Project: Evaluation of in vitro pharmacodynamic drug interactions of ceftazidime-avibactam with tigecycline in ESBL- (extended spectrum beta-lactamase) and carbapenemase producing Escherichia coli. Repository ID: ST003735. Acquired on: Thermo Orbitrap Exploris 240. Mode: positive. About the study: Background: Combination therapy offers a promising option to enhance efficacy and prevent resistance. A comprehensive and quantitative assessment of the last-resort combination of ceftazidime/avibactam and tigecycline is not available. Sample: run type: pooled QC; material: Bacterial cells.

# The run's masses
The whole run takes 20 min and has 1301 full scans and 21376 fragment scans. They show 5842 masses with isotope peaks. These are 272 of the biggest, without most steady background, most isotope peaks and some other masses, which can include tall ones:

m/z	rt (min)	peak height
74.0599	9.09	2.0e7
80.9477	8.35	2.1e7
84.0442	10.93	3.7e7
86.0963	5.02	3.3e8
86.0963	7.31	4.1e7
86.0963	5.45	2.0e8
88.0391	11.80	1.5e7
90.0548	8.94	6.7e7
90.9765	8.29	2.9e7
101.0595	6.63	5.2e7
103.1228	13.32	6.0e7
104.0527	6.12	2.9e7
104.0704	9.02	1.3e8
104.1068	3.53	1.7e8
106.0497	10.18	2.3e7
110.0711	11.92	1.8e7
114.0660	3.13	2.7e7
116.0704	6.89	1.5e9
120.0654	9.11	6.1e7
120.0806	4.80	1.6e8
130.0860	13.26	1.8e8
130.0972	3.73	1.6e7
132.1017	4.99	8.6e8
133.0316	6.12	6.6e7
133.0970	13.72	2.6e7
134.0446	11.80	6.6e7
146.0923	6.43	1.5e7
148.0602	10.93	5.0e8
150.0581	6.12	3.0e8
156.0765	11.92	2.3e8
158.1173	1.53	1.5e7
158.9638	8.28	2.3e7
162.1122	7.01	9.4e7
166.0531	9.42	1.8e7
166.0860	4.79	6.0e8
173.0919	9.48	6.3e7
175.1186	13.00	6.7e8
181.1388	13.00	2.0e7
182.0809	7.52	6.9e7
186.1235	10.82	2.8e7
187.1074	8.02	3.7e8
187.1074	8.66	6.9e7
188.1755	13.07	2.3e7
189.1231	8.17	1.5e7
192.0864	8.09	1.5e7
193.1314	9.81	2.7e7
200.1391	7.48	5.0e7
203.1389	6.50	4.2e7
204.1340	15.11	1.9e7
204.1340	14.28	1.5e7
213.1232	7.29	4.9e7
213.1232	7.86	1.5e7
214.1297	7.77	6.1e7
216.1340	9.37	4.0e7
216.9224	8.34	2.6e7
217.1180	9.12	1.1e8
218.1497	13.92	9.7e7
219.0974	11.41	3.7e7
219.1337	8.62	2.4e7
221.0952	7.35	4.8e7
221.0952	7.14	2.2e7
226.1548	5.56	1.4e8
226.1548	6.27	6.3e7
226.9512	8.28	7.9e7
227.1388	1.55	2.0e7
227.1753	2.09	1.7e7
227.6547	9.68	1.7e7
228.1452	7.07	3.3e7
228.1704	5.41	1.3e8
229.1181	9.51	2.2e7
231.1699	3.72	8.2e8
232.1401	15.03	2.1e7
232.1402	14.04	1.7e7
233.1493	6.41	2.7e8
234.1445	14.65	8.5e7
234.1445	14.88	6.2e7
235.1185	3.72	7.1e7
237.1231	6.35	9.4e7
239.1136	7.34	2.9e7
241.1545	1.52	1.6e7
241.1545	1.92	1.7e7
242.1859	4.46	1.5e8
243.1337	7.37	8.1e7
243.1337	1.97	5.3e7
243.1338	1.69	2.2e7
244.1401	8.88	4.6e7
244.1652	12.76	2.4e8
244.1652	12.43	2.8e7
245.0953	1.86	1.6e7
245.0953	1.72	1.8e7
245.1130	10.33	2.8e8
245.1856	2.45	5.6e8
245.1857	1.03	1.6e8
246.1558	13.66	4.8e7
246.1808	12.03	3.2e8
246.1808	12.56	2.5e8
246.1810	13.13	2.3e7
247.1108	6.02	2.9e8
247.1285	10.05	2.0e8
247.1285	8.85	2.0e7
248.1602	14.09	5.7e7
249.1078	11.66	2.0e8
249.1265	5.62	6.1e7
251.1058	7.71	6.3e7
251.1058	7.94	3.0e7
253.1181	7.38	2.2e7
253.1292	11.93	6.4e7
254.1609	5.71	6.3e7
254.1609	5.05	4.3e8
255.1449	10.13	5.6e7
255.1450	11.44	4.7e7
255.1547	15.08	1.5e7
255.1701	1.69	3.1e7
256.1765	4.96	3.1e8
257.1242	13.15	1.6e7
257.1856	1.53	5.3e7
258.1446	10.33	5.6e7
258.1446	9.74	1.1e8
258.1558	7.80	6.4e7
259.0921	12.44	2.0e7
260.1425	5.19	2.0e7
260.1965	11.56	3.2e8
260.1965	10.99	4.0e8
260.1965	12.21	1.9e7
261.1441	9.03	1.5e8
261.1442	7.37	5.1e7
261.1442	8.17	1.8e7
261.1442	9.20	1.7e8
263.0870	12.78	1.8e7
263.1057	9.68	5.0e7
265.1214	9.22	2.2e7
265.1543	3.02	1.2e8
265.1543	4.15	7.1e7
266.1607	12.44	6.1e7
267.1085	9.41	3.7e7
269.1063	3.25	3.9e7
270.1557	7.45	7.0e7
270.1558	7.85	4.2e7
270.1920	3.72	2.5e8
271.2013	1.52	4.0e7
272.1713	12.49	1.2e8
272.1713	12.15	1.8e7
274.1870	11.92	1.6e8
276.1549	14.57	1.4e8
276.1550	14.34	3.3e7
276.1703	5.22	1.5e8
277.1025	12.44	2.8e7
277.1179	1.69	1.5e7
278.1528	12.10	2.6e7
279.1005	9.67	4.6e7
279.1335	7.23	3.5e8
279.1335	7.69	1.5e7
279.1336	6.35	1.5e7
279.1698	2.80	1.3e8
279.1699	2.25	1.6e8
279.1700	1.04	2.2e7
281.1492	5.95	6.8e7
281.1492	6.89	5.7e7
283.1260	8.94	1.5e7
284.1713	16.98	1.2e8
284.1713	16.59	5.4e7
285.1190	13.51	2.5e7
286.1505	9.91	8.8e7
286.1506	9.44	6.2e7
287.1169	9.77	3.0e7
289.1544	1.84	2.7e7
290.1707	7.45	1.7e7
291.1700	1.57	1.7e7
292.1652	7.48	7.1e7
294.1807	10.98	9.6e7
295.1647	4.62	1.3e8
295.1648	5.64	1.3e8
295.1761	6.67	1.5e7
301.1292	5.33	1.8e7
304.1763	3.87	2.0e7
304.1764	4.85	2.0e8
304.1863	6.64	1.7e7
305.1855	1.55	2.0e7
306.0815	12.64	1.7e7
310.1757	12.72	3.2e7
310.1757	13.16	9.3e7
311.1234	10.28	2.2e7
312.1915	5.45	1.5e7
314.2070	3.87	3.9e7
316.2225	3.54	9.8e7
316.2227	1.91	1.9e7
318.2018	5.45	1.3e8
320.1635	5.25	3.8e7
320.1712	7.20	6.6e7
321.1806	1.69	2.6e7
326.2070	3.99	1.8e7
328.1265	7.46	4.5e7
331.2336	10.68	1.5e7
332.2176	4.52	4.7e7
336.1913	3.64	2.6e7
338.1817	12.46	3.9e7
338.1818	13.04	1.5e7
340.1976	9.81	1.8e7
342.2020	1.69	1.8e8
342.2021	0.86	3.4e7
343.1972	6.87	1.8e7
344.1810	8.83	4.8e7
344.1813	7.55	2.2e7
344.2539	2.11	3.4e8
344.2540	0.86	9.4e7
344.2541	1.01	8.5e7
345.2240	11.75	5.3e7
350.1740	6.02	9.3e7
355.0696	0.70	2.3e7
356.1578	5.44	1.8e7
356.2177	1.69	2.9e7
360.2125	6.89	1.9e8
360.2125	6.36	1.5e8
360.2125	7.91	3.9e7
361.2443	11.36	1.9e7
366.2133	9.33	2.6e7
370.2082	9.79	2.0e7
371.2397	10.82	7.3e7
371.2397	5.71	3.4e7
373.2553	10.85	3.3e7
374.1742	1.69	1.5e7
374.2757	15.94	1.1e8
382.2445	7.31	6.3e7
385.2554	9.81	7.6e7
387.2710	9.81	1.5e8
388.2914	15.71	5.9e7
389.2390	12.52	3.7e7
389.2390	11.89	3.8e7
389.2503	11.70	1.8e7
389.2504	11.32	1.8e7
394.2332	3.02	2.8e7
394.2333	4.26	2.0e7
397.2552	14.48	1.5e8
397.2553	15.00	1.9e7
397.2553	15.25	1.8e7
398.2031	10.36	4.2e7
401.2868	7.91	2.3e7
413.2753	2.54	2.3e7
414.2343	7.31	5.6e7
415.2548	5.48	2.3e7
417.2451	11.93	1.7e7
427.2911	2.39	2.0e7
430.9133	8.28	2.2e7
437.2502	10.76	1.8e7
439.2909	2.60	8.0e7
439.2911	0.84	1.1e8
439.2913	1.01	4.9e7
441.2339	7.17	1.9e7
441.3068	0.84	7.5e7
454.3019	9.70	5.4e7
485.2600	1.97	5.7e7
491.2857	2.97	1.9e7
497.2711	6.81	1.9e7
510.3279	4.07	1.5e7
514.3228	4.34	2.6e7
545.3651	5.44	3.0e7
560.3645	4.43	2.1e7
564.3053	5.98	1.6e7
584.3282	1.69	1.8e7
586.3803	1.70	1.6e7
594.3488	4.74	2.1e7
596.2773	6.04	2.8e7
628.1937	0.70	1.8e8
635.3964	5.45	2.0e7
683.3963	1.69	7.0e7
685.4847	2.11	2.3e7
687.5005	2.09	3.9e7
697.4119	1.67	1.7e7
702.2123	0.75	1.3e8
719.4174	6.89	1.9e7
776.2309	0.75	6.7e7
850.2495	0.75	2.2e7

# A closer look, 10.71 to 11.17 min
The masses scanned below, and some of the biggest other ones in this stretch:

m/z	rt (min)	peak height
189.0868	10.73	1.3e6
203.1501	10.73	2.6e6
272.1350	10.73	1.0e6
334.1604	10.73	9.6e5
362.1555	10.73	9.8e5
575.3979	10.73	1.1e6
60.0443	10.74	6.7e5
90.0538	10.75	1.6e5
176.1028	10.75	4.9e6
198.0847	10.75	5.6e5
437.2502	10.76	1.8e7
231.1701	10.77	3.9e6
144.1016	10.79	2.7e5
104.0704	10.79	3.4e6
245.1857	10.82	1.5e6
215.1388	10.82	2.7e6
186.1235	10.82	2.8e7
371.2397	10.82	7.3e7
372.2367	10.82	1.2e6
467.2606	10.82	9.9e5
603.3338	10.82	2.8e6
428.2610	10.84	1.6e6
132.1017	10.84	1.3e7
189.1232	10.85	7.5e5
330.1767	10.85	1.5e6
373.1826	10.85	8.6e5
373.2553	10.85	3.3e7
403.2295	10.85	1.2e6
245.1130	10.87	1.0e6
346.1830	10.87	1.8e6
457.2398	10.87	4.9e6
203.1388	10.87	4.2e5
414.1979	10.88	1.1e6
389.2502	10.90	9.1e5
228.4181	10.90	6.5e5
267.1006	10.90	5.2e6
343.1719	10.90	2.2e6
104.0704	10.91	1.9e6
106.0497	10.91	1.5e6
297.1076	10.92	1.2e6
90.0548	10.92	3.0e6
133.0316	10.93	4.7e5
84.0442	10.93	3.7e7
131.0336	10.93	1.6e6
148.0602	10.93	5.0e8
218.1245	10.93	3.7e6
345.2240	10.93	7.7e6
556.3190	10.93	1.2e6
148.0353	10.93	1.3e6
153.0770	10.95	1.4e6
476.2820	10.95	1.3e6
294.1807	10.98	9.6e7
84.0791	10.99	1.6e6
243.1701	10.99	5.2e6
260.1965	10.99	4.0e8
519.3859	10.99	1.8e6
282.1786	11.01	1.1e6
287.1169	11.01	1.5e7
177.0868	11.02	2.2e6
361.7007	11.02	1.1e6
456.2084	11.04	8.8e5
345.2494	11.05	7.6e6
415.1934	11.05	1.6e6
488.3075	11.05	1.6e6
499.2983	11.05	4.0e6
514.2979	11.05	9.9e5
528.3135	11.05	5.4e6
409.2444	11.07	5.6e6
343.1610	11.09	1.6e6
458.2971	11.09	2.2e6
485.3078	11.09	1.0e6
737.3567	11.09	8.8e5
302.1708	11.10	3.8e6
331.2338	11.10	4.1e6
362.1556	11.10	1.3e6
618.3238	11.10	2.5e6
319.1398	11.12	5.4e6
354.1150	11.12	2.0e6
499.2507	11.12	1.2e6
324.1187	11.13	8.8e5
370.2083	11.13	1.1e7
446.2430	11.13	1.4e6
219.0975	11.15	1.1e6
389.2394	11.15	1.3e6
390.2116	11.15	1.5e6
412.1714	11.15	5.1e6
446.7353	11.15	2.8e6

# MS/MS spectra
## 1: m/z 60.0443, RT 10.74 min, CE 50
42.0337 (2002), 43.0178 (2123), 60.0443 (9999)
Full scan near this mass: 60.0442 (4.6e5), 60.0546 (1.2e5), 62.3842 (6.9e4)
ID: The ion is C2H6NO+. Confidence 1.00. Likely class: Carboximidic acids and derivatives. Possibly formed in the source.
Peak formulas, by exact mass: m/z 42.0337 C2H4N+ loss of H2O; m/z 43.0178 C2H3O+ loss of NH3; m/z 60.0443 C2H6NO+ (precursor)

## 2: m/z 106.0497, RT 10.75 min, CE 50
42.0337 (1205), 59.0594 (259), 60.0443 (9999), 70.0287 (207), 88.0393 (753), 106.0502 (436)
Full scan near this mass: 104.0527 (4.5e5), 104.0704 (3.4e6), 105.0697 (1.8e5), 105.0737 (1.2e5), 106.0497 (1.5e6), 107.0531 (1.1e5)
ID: Likely SERINE, NC(CO)C(=O)O (C3H7NO3, [M+H]+). Confidence 0.72. Likely class: Carboxylic acids and derivatives.
Peak formulas, by exact mass: m/z 42.0337 C2H4N+ loss of CH2O2 + H2O; m/z 60.0443 C2H6NO+ loss of CH2O2; m/z 88.0393 C3H6NO2+ loss of H2O; m/z 106.0502 C3H8NO3+ (precursor)
Possible structures for C3H7NO3 [M+H]+ (probability): SERINE, NC(CO)C(=O)O (72%); not listed (28%)

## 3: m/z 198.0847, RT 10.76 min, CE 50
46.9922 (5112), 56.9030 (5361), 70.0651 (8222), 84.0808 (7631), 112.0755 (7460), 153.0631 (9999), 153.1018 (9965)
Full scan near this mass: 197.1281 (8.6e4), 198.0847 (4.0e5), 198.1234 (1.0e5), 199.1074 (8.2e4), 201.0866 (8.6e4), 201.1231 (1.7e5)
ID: Likely Citrulline, NC(=O)NCCCC(N)C(=O)O (C6H13N3O3, [M+Na]+). Confidence 0.89. Likely class: Carboxylic acids and derivatives. This ion alone may not settle the call.
Peak formulas, by exact mass: m/z 70.0651 C4H8N+; m/z 84.0808 C5H10N+; m/z 112.0755 C6H10NO+ loss of H3N2NaO2; m/z 153.0631 C5H10N2NaO2+ loss of CH3NO

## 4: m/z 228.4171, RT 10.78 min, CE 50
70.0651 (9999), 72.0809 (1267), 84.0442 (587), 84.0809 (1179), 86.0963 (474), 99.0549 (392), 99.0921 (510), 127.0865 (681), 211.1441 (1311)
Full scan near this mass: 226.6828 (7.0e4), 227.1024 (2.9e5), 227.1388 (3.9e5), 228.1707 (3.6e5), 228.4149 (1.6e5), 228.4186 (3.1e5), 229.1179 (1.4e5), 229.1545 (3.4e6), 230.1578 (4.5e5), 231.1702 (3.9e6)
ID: No annotation. The spectrum may be mixed.

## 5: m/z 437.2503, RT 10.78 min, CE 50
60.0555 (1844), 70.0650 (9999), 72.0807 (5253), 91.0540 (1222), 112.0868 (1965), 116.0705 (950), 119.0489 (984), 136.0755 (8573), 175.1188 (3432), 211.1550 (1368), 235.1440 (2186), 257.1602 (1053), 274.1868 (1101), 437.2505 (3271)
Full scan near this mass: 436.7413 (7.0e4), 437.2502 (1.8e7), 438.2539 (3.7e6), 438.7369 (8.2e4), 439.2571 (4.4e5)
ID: [M+H]+ of C20H32N6O5; a weak lead is Tyr-Val-Arg, CC(C)C(NC(=O)C(N)Cc1ccc(O)cc1)C(=O)NC(CCCN=C(N)N)C(=O)O or something close to it. Confidence 0.52. Likely class: Polypeptides.
Peak formulas, by exact mass: m/z 70.0650 C4H8N+; m/z 72.0807 C4H10N+; m/z 91.0540 C7H7+; m/z 112.0868 C5H10N3+; m/z 116.0705 C5H10NO2+; m/z 119.0489 C8H7O+; m/z 136.0755 C8H10NO+; m/z 175.1188 C6H15N4O2+; m/z 211.1550 C10H19N4O+; m/z 235.1440 C13H19N2O2+; m/z 257.1602 C11H21N4O3+; m/z 274.1868 C11H24N5O3+; m/z 437.2505 C20H33N6O5+ (precursor)
Possible structures for C20H32N6O5 [M+H]+ (probability): Tyr-Val-Arg, CC(C)C(NC(=O)C(N)Cc1ccc(O)cc1)C(=O)NC(CCCN=C(N)N)C(=O)O (24%); not listed (76%)

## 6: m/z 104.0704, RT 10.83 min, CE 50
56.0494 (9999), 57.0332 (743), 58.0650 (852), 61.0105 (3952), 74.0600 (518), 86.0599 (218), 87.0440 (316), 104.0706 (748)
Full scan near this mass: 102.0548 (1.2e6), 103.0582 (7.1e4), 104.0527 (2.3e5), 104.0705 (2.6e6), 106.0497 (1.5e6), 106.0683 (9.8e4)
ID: Likely formula C4H9NO2 ([M+H]+, ion C4H10NO2+). Confidence 0.86.
Peak formulas, by exact mass: m/z 56.0494 C3H6N+ loss of CH4O2; m/z 57.0332 C3H5O+ loss of CH5NO; m/z 58.0650 C3H8N+ loss of CH2O2; m/z 74.0600 C3H8NO+ loss of CH2O; m/z 104.0706 C4H10NO2+ (precursor)
Possible structures for C4H9NO2 [M+H]+ (probability): (3-aminooxetan-3-yl)methanol, NC1(CO)COC1 (11%); not listed (89%)

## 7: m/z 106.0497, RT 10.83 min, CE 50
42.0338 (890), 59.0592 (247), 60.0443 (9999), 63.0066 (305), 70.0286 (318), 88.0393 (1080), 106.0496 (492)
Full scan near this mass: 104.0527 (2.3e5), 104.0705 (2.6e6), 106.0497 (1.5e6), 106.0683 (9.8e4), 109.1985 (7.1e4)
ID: Likely SERINE, NC(CO)C(=O)O (C3H7NO3, [M+H]+). Confidence 0.72. Likely class: Carboxylic acids and derivatives.
Peak formulas, by exact mass: m/z 42.0338 C2H4N+ loss of CH2O2 + H2O; m/z 60.0443 C2H6NO+ loss of CH2O2; m/z 88.0393 C3H6NO2+ loss of H2O; m/z 106.0496 C3H8NO3+ (precursor)
Possible structures for C3H7NO3 [M+H]+ (probability): SERINE, NC(CO)C(=O)O (72%); not listed (28%)

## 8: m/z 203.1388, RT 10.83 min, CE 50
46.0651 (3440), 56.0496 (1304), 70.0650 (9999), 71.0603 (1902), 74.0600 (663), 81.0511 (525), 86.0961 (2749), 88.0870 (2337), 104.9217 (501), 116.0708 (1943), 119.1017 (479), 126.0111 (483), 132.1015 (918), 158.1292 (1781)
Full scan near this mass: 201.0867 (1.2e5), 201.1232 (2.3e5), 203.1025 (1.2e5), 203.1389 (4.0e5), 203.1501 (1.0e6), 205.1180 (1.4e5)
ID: Likely formula C9H18N2O3 ([M+H]+, ion C9H19N2O3+). Confidence 0.88. Likely class: Carboxylic acids and derivatives. The spectrum may be mixed.
Peak formulas, by exact mass: m/z 46.0651 C2H8N+; m/z 56.0496 C3H6N+; m/z 70.0650 C4H8N+; m/z 71.0603 C3H7N2+; m/z 74.0600 C3H8NO+; m/z 86.0961 C5H12N+; m/z 116.0708 C5H10NO2+ loss of C4H9NO; m/z 132.1015 C6H14NO2+ loss of C3H5NO

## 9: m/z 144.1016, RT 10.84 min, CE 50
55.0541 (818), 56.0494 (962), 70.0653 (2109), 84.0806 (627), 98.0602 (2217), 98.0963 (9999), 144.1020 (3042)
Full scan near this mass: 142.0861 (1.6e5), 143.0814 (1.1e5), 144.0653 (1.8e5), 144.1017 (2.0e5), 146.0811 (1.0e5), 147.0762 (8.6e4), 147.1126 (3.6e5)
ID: The ion is C7H14NO2+. Confidence 1.00.
Peak formulas, by exact mass: m/z 55.0541 C4H7+ loss of C3H7NO2; m/z 56.0494 C3H6N+ loss of C4H8O2; m/z 70.0653 C4H8N+ loss of C3H6O2; m/z 84.0806 C5H10N+ loss of C2H4O2; m/z 98.0602 C5H8NO+ loss of C2H6O; m/z 98.0963 C6H12N+ loss of CH2O2; m/z 144.1020 C7H14NO2+ (precursor)

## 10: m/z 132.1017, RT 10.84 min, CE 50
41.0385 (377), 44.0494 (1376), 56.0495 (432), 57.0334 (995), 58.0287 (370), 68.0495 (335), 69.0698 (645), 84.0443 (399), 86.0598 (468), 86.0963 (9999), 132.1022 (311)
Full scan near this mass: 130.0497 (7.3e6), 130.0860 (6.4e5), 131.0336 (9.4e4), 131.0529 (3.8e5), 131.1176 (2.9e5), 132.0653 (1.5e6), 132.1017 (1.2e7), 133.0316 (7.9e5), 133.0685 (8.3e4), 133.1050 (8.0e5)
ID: C6H13NO2, [M+H]+: Leucine or an isomer (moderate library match). CC(C)CC(N)C(=O)O Alternative with the same formula: Norleucine (CCCCC(N)C(=O)O). (Carboxylic acids and derivatives).
Peak formulas, by exact mass: m/z 41.0385 C3H5+ loss of C3H9NO2; m/z 44.0494 C2H6N+ loss of C4H8O2; m/z 69.0698 C5H9+ loss of CH5NO2; m/z 86.0963 C5H12N+ loss of CH2O2; m/z 132.1022 C6H14NO2+ (precursor)

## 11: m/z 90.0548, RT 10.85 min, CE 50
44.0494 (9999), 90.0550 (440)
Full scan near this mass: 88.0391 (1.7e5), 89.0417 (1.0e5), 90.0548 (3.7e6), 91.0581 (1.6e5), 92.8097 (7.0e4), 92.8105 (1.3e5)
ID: [M+H]+ of C3H7NO2; best candidate, uncertain: Alanine, CC(N)C(=O)O. Confidence 0.51. Likely class: Carboxylic acids and derivatives.
Peak formulas, by exact mass: m/z 44.0494 C2H6N+ loss of CH2O2; m/z 90.0550 C3H8NO2+ (precursor)
Possible structures for C3H7NO2 [M+H]+ (probability): Alanine, CC(N)C(=O)O (51%); Sarcosine, CNCC(=O)O (13%); not listed (36%)

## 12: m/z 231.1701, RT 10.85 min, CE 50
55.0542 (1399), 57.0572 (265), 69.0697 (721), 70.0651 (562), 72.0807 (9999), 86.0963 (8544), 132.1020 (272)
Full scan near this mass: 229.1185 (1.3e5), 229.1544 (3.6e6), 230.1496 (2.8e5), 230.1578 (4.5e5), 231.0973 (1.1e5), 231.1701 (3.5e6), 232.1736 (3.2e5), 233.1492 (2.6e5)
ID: [M+H]+ of ValylIsoleucine (C11H22N2O3); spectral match. OC(=O)C(NC(=O)C(N)C(C)C)C(C)CC A positional isomer or stereoisomer could give the same spectrum. Compound class: Carboxylic acids and derivatives.
Peak formulas, by exact mass: m/z 55.0542 C4H7+; m/z 70.0651 C4H8N+; m/z 72.0807 C4H10N+; m/z 86.0963 C5H12N+; m/z 132.1020 C6H14NO2+ loss of C5H9NO

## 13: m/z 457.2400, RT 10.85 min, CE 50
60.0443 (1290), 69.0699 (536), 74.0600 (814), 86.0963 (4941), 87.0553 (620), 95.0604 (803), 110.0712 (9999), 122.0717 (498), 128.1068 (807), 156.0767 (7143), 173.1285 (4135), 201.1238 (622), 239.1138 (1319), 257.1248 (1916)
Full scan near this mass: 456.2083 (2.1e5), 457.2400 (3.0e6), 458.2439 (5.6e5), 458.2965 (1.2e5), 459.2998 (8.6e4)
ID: Likely formula C19H32N6O7 ([M+H]+, ion C19H33N6O7+). Confidence 1.00. Likely class: Polypeptides.
Peak formulas, by exact mass: m/z 60.0443 C2H6NO+; m/z 69.0699 C5H9+; m/z 74.0600 C3H8NO+; m/z 86.0963 C5H12N+; m/z 87.0553 C3H7N2O+; m/z 95.0604 C5H7N2+; m/z 110.0712 C5H8N3+; m/z 122.0717 C6H8N3+; m/z 128.1068 C7H14NO+; m/z 156.0767 C6H10N3O2+; m/z 173.1285 C8H17N2O2+; m/z 201.1238 C9H17N2O3+; m/z 239.1138 C10H15N4O3+; m/z 257.1248 C10H17N4O4+
Possible structures for C19H32N6O7 [M+H]+ (probability): CC(C)CC(NC(=O)C(N)CO)C(=O)NC(C(=O)NC(Cc1cnc[nH]1)C(=O)O)C(C)O (in silico) (7%); CCC(C)C(NC(=O)C(N)CO)C(=O)NC(C(=O)NC(Cc1cnc[nH]1)C(=O)O)C(C)O (in silico) (6%); not listed (87%)

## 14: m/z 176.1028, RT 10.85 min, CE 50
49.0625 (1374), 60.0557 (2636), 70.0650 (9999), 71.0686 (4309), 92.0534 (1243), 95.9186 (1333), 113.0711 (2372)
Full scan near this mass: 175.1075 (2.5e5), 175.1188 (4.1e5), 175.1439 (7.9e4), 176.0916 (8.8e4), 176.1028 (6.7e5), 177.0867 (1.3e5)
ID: Elutes with scan 3, and together they fit one molecule, C6H13N3O3, as [M+Na]+ there and [M+H]+ here. [M+H]+ of C6H13N3O3; best candidate, uncertain: Citrulline, NC(=O)NCCCC(N)C(=O)O. Confidence 0.65. Likely class: Carboxylic acids and derivatives.
Peak formulas, by exact mass: m/z 70.0650 C4H8N+; m/z 113.0711 C5H9N2O+ loss of CH5NO2
Possible structures for C6H13N3O3 [M+H]+ (probability): Citrulline, NC(=O)NCCCC(N)C(=O)O (65%); N=C(N)NCC(O)CC(O)C=O (in silico) (4%); not listed (31%)

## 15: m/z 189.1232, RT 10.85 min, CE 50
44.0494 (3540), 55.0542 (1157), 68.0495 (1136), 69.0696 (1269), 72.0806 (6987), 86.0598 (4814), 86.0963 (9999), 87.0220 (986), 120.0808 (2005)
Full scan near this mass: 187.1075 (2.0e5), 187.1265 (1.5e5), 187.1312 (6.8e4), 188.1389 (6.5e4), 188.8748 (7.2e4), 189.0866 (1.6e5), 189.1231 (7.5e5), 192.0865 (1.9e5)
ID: The ion is C8H17N2O3+. Confidence 1.00. Likely class: Carboxylic acids and derivatives. Possibly formed in the source.
Peak formulas, by exact mass: m/z 44.0494 C2H6N+; m/z 55.0542 C4H7+; m/z 68.0495 C4H6N+; m/z 69.0696 C5H9+; m/z 72.0806 C4H10N+; m/z 86.0598 C4H8NO+; m/z 86.0963 C5H12N+

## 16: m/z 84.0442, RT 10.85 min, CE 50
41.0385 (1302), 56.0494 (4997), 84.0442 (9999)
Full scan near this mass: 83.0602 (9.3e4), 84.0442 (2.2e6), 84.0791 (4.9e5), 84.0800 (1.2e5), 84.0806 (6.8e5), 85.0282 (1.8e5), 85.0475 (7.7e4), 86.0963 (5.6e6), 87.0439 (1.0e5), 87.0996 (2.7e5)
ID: The ion is C4H6NO+. Confidence 1.00.
Peak formulas, by exact mass: m/z 41.0385 C3H5+ loss of HNCO; m/z 56.0494 C3H6N+ loss of CO; m/z 84.0442 C4H6NO+ (precursor)

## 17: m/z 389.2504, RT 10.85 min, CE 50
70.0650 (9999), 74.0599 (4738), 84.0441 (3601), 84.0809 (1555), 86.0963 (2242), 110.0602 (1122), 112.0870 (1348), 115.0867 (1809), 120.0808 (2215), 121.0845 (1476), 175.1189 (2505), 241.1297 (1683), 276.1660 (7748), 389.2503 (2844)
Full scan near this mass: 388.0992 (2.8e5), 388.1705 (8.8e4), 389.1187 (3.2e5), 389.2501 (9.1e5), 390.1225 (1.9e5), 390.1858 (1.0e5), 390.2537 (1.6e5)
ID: Likely formula C16H32N6O5 ([M+H]+, ion C16H33N6O5+). Confidence 0.96. Likely class: Polypeptides.
Peak formulas, by exact mass: m/z 70.0650 C4H8N+; m/z 74.0599 C3H8NO+; m/z 84.0441 C4H6NO+; m/z 84.0809 C5H10N+; m/z 86.0963 C5H12N+; m/z 110.0602 C6H8NO+; m/z 112.0870 C5H10N3+; m/z 115.0867 C5H11N2O+; m/z 120.0808 C8H10N+; m/z 175.1189 C6H15N4O2+; m/z 241.1297 C10H17N4O3+; m/z 276.1660 C10H22N5O4+; m/z 389.2503 C16H33N6O5+ (precursor)

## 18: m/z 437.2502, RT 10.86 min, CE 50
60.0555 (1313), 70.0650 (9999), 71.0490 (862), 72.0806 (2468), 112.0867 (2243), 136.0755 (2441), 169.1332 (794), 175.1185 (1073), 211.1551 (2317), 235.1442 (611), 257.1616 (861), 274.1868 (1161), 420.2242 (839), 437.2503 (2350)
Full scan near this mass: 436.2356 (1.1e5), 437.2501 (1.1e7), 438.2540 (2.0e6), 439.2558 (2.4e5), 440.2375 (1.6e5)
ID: [M+H]+ of C20H32N6O5; a weak lead is Tyr-Val-Arg, CC(C)C(NC(=O)C(N)Cc1ccc(O)cc1)C(=O)NC(CCCN=C(N)N)C(=O)O or something close to it. Confidence 0.51. Likely class: Polypeptides.
Peak formulas, by exact mass: m/z 70.0650 C4H8N+; m/z 71.0490 C4H7O+; m/z 72.0806 C4H10N+; m/z 112.0867 C5H10N3+; m/z 136.0755 C8H10NO+; m/z 169.1332 C9H17N2O+; m/z 175.1185 C6H15N4O2+; m/z 211.1551 C10H19N4O+; m/z 235.1442 C13H19N2O2+; m/z 274.1868 C11H24N5O3+; m/z 420.2242 C20H30N5O5+ loss of NH3; m/z 437.2503 C20H33N6O5+ (precursor)
Possible structures for C20H32N6O5 [M+H]+ (probability): Tyr-Val-Arg, CC(C)C(NC(=O)C(N)Cc1ccc(O)cc1)C(=O)NC(CCCN=C(N)N)C(=O)O (24%); not listed (76%)

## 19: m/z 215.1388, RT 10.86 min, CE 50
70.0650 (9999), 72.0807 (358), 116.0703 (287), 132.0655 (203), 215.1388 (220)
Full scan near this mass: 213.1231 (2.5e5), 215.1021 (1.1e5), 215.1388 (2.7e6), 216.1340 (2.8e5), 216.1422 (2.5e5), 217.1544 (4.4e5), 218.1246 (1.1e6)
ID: The ion is C10H19N2O3+. Confidence 1.00. Likely class: Carboxylic acids and derivatives. Possibly formed in the source.
Peak formulas, by exact mass: m/z 70.0650 C4H8N+; m/z 215.1388 C10H19N2O3+ (precursor)

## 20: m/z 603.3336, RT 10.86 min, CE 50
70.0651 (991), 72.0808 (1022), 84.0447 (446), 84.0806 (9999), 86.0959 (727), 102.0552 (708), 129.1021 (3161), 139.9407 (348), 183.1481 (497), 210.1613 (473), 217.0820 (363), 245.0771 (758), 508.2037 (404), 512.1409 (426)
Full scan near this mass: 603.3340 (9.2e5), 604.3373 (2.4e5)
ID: Likely formula C26H46N6O10 ([M+H]+, ion C26H47N6O10+). Confidence 0.98.
Peak formulas, by exact mass: m/z 70.0651 C4H8N+; m/z 72.0808 C4H10N+; m/z 84.0447 C4H6NO+; m/z 84.0806 C5H10N+; m/z 86.0959 C5H12N+; m/z 102.0552 C4H8NO2+; m/z 129.1021 C6H13N2O+; m/z 183.1481 C10H19N2O+

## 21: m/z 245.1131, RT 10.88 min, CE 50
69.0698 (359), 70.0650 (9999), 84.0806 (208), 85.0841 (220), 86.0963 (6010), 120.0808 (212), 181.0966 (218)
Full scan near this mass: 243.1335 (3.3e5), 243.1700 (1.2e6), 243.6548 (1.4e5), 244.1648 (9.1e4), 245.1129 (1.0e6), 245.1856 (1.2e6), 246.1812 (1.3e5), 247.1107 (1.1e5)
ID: [M+H]+ of C10H16N2O5; a weak lead is Prolylglutamic acid, O=C(O)CCC(NC(=O)C1CCCN1)C(=O)O or something close to it. Confidence 0.51. Likely class: Carboxylic acids and derivatives. The spectrum may be mixed.
Peak formulas, by exact mass: m/z 70.0650 C4H8N+; m/z 86.0963 C5H12N+

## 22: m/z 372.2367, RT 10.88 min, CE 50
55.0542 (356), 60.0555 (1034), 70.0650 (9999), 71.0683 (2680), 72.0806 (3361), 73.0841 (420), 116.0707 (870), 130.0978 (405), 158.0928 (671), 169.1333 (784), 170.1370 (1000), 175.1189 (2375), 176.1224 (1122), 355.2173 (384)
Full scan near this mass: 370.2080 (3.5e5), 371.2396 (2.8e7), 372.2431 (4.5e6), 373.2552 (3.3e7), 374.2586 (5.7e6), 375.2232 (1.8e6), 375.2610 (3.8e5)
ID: By mass alone: 169.1333 C9H17N2O+, 116.0707 C5H10NO2+, 72.0806 C4H10N+, 70.0650 C4H8N+. Possible markers: 70.0650 (proline immonium). Ranked ion formulas (unconfirmed): C19H34NO6+, score 0.08. The spectrum may be mixed.

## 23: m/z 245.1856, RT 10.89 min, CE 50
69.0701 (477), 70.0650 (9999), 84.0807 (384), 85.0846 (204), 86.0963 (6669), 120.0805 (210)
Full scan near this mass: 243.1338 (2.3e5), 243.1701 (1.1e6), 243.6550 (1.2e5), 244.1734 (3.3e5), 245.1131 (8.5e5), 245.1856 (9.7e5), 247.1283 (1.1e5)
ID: [M+H]+ of C12H24N2O3; a weak lead is H-Leu-Ile-OH, CCC(C)C(NC(=O)C(N)CC(C)C)C(=O)O or something close to it. Confidence 0.56. Likely class: Carboxylic acids and derivatives.
Peak formulas, by exact mass: m/z 69.0701 C5H9+; m/z 70.0650 C4H8N+; m/z 86.0963 C5H12N+

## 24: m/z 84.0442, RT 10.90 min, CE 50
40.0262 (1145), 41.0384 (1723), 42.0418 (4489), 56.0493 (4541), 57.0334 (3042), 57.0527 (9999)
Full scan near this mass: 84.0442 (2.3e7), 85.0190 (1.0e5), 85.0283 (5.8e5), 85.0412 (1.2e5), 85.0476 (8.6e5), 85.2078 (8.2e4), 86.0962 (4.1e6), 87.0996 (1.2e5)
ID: Tentative composition C4H6NO+. Possibly formed in the source. Much of the strong signal is not assigned to this ion.

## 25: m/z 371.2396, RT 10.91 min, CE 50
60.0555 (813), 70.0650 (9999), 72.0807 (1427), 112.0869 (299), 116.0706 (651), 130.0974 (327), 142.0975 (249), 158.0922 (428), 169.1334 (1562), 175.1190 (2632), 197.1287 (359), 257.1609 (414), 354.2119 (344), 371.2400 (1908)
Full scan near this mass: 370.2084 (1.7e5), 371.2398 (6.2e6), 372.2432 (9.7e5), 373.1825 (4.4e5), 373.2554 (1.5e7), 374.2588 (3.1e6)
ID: [M+H]+ of C16H30N6O4; a weak lead is prolylvalylarginine, CC(C)C(NC(=O)C1CCCN1)C(=O)NC(CCCN=C(N)N)C(=O)O or something close to it. Confidence 0.66. Likely class: Polypeptides.
Peak formulas, by exact mass: m/z 70.0650 C4H8N+; m/z 72.0807 C4H10N+; m/z 116.0706 C5H10NO2+; m/z 158.0922 C6H12N3O2+; m/z 169.1334 C9H17N2O+; m/z 175.1190 C6H15N4O2+; m/z 257.1609 C11H21N4O3+; m/z 371.2400 C16H31N6O4+ (precursor)

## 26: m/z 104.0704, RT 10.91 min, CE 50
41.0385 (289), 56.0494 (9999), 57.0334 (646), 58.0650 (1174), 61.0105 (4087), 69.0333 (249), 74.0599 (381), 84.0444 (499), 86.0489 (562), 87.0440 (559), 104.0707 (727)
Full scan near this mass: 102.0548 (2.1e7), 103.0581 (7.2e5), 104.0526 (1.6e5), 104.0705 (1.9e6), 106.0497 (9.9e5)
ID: Likely formula C4H9NO2 ([M+H]+, ion C4H10NO2+). Confidence 0.86.
Peak formulas, by exact mass: m/z 56.0494 C3H6N+ loss of CH4O2; m/z 57.0334 C3H5O+ loss of CH5NO; m/z 58.0650 C3H8N+ loss of CH2O2; m/z 87.0440 C4H7O2+ loss of NH3; m/z 104.0707 C4H10NO2+ (precursor)
Possible structures for C4H9NO2 [M+H]+ (probability): (3-aminooxetan-3-yl)methanol, NC1(CO)COC1 (11%); not listed (89%)

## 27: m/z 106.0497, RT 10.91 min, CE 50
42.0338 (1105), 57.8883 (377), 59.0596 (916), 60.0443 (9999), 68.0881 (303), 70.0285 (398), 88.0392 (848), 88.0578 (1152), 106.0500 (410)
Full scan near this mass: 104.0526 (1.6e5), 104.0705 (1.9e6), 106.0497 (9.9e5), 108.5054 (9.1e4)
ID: Likely SERINE, NC(CO)C(=O)O (C3H7NO3, [M+H]+). Confidence 0.71. Likely class: Carboxylic acids and derivatives.
Peak formulas, by exact mass: m/z 42.0338 C2H4N+ loss of CH2O2 + H2O; m/z 60.0443 C2H6NO+ loss of CH2O2; m/z 88.0392 C3H6NO2+ loss of H2O; m/z 106.0500 C3H8NO3+ (precursor)
Possible structures for C3H7NO3 [M+H]+ (probability): SERINE, NC(CO)C(=O)O (71%); not listed (29%)

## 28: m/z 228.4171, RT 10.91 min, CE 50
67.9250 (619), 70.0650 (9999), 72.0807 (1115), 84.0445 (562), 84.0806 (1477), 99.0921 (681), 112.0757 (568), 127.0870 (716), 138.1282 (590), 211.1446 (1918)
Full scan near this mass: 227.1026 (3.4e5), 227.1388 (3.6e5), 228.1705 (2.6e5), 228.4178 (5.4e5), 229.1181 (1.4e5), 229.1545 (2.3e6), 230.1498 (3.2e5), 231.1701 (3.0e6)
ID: No confident match or formula.

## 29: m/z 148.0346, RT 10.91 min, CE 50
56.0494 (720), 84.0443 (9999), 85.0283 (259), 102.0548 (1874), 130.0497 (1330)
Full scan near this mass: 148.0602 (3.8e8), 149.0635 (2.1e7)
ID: No confident match or formula. The spectrum may be mixed.

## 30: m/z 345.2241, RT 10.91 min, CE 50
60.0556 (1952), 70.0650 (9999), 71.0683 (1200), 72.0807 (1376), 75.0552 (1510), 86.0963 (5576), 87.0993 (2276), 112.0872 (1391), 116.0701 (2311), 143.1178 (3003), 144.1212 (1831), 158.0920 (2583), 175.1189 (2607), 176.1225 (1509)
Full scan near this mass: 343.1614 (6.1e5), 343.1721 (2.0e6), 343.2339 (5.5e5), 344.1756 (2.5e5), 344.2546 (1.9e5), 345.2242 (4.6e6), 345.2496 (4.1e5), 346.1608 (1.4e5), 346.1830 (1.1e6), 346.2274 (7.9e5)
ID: [M+H]+ of C14H28N6O4; a weak lead is Gly-Ile-Arg, CCC(C)C(NC(=O)CN)C(=O)NC(CCCN=C(N)N)C(=O)O or something close to it. Confidence 0.52. Likely class: Polypeptides.
Peak formulas, by exact mass: m/z 70.0650 C4H8N+; m/z 72.0807 C4H10N+; m/z 75.0552 C2H7N2O+; m/z 86.0963 C5H12N+; m/z 112.0872 C5H10N3+; m/z 116.0701 C5H10NO2+; m/z 143.1178 C7H15N2O+; m/z 158.0920 C6H12N3O2+; m/z 175.1189 C6H15N4O2+
Possible structures for C14H28N6O4 [M+H]+ (probability): Gly-Ile-Arg, CCC(C)C(NC(=O)CN)C(=O)NC(CCCN=C(N)N)C(=O)O (19%); glycylleucylarginine, CC(C)CC(NC(=O)CN)C(=O)NC(CCCN=C(N)N)C(=O)O (5%); not listed (76%)

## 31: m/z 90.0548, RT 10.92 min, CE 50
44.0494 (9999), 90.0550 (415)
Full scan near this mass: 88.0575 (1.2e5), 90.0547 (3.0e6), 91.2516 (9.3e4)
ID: [M+H]+ of C3H7NO2; best candidate, uncertain: Alanine, CC(N)C(=O)O. Confidence 0.51. Likely class: Carboxylic acids and derivatives.
Peak formulas, by exact mass: m/z 44.0494 C2H6N+ loss of CH2O2; m/z 90.0550 C3H8NO2+ (precursor)
Possible structures for C3H7NO2 [M+H]+ (probability): Alanine, CC(N)C(=O)O (51%); Sarcosine, CNCC(=O)O (13%); not listed (36%)

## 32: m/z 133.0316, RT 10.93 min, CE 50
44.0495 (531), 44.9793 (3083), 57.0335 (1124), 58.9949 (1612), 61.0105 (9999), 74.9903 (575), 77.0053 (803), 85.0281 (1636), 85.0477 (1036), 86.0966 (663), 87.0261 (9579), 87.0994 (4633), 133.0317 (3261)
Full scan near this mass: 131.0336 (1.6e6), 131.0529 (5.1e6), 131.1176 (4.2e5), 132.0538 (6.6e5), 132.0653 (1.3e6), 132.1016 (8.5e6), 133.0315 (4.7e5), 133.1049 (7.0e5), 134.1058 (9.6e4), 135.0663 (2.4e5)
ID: Likely formula C5H8O2S ([M+H]+, ion C5H9O2S+). Confidence 0.73. The spectrum may be mixed.
Peak formulas, by exact mass: m/z 44.9793 CHS+ loss of C4H8O2; m/z 57.0335 C3H5O+ loss of C2H4OS; m/z 58.9949 C2H3S+ loss of C3H6O2; m/z 61.0105 C2H5S+ loss of C3H4O2; m/z 74.9903 C2H3OS+ loss of C3H6O; m/z 77.0053 C2H5OS+ loss of C3H4O; m/z 85.0281 C4H5O2+ loss of CH4S; m/z 87.0261 C4H7S+ loss of CH2O2; m/z 133.0317 C5H9O2S+ (precursor)
Possible structures for C5H8O2S [M+H]+ (probability): 3-methylsulfanyloxolan-2-one, CSC1CCOC1=O (19%); not listed (81%)

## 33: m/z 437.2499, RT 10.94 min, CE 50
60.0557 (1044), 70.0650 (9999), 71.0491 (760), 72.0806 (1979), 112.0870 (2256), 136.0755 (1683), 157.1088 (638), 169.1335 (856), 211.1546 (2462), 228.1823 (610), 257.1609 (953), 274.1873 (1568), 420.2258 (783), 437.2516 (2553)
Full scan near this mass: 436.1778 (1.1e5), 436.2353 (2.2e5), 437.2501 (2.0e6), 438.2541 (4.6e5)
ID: [M+H]+ of C20H32N6O5; a weak lead is Arg-Val-Tyr, CC(C)C(NC(=O)C(N)CCCN=C(N)N)C(=O)NC(Cc1ccc(O)cc1)C(=O)O or something close to it. Confidence 0.63. Likely class: Polypeptides.
Peak formulas, by exact mass: m/z 70.0650 C4H8N+; m/z 71.0491 C4H7O+; m/z 72.0806 C4H10N+; m/z 112.0870 C5H10N3+; m/z 136.0755 C8H10NO+; m/z 157.1088 C6H13N4O+; m/z 169.1335 C9H17N2O+; m/z 211.1546 C10H19N4O+; m/z 228.1823 C10H22N5O+; m/z 257.1609 C11H21N4O3+; m/z 274.1873 C11H24N5O3+; m/z 437.2516 C20H33N6O5+ (precursor)

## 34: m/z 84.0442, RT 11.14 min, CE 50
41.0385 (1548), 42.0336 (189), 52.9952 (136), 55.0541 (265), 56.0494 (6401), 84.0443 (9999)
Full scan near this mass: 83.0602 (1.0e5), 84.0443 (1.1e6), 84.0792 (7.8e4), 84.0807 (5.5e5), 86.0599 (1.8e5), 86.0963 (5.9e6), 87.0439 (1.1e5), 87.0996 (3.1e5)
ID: The ion is C4H6NO+. Confidence 1.00.
Peak formulas, by exact mass: m/z 41.0385 C3H5+ loss of HNCO; m/z 56.0494 C3H6N+ loss of CO; m/z 84.0443 C4H6NO+ (precursor)

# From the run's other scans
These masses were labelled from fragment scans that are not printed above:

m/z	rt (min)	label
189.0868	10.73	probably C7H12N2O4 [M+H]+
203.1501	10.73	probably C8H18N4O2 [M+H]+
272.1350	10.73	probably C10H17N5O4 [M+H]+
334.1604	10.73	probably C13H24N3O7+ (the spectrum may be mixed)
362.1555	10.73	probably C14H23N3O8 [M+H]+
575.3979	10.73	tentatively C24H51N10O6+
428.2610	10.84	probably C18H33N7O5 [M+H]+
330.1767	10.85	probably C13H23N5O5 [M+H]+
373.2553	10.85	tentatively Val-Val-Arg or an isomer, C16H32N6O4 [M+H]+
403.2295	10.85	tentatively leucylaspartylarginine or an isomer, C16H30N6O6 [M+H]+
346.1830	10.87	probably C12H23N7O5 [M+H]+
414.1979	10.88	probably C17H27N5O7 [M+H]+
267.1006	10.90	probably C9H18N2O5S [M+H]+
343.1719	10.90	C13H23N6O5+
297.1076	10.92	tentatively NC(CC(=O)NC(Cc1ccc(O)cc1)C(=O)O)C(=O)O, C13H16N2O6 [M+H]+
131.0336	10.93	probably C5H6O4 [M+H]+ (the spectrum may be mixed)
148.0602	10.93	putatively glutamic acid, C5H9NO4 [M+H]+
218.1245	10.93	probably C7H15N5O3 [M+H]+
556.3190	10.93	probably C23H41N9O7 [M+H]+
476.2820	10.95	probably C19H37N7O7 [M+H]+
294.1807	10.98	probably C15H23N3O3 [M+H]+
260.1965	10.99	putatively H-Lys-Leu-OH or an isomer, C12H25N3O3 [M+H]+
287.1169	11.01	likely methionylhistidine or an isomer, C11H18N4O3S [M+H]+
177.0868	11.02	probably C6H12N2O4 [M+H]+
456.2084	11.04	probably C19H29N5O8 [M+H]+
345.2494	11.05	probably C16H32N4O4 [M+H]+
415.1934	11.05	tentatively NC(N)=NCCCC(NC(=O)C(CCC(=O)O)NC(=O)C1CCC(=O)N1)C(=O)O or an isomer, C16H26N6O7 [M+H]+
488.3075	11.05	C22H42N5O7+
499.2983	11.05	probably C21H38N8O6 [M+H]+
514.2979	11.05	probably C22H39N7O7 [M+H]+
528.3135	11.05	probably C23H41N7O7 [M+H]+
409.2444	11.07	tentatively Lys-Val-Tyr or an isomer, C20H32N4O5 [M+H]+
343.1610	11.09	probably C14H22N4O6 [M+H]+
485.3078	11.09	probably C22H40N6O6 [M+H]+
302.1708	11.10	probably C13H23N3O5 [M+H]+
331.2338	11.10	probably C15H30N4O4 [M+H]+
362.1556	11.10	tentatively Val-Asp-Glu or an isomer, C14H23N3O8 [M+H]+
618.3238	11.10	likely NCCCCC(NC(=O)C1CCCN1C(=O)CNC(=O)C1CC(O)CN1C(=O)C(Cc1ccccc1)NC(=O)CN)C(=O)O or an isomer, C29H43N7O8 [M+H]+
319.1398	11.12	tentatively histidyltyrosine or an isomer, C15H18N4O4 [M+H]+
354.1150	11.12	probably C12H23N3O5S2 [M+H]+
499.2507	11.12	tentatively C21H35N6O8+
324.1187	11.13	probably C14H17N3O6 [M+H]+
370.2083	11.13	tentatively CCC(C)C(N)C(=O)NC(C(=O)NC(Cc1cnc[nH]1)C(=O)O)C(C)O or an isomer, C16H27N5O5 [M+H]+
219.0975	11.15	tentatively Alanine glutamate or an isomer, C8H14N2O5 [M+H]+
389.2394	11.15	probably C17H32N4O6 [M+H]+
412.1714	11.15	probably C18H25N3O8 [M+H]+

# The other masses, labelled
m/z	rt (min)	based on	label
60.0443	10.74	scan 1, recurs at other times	C2H6NO+ (perhaps background, or a peak's tail)
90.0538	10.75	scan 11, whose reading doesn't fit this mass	not assigned
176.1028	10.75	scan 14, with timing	probably [M+H]+ of the molecule that gives 198.0847 (likely Citrulline)
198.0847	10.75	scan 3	likely Citrulline, C6H13N3O3 [M+Na]+
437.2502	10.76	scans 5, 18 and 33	tentatively Tyr-Val-Arg or an isomer, C20H32N6O5 [M+H]+
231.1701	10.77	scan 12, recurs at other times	putatively ValylIsoleucine or an isomer, C11H22N2O3 [M+H]+ (perhaps background, or a peak's tail)
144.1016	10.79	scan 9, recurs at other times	C7H14NO2+ (perhaps background, or a peak's tail)
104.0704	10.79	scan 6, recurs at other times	probably C4H9NO2 [M+H]+ (perhaps background, or a peak's tail)
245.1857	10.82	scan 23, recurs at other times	tentatively H-Leu-Ile-OH or an isomer, C12H24N2O3 [M+H]+ (perhaps background, or a peak's tail)
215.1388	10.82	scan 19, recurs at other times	C10H19N2O3+ (perhaps background, or a peak's tail)
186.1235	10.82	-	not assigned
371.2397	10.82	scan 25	tentatively prolylvalylarginine or an isomer, C16H30N6O4 [M+H]+
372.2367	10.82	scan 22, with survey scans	probably an isotope peak of 371.2397
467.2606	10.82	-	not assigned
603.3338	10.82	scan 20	probably C26H46N6O10 [M+H]+
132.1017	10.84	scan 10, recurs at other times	tentatively Leucine or an isomer, C6H13NO2 [M+H]+ (perhaps background, or a peak's tail)
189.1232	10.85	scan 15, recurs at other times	C8H17N2O3+ (perhaps background, or a peak's tail)
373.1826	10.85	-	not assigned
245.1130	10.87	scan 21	tentatively Prolylglutamic acid or an isomer, C10H16N2O5 [M+H]+ (the spectrum may be mixed)
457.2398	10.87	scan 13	probably C19H32N6O7 [M+H]+
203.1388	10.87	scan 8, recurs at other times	probably C9H18N2O3 [M+H]+ (the spectrum may be mixed) (perhaps background, or a peak's tail)
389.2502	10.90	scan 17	probably C16H32N6O5 [M+H]+
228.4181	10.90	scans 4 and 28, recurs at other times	not assigned (perhaps background, or a peak's tail)
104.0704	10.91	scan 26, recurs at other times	probably C4H9NO2 [M+H]+ (perhaps background, or a peak's tail)
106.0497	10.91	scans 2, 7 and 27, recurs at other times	likely SERINE, C3H7NO3 [M+H]+ (perhaps background, or a peak's tail)
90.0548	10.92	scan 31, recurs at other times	tentatively Alanine, C3H7NO2 [M+H]+ (perhaps background, or a peak's tail)
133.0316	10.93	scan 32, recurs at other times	probably C5H8O2S [M+H]+ (the spectrum may be mixed) (perhaps background, or a peak's tail)
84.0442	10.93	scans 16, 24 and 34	C4H6NO+
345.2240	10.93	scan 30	tentatively Gly-Ile-Arg or an isomer, C14H28N6O4 [M+H]+
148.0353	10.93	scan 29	not assigned
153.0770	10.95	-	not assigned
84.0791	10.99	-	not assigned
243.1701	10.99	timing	probably [M+H-NH3]+ of the molecule that gives 260.1965 (putatively H-Lys-Leu-OH or an isomer)
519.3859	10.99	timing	probably [2M+H]+ of the molecule that gives 260.1965 (putatively H-Lys-Leu-OH or an isomer)
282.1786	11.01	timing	probably [M+Na]+ of the molecule that gives 260.1965 (putatively H-Lys-Leu-OH or an isomer)
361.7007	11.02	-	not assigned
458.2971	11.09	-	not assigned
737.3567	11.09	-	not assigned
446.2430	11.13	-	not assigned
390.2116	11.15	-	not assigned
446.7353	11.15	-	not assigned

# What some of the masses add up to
- At 10.75 min, 2 masses probably come from one molecule, likely Citrulline (C6H13N3O3): 198.0847 [M+Na]+ and 176.1028 [M+H]+.
- At 10.99 min, 4 masses probably come from one molecule, putatively H-Lys-Leu-OH or an isomer (C12H25N3O3): 260.1965 [M+H]+, 282.1786 [M+Na]+, 519.3859 [2M+H]+ and 243.1701 [M+H-NH3]+.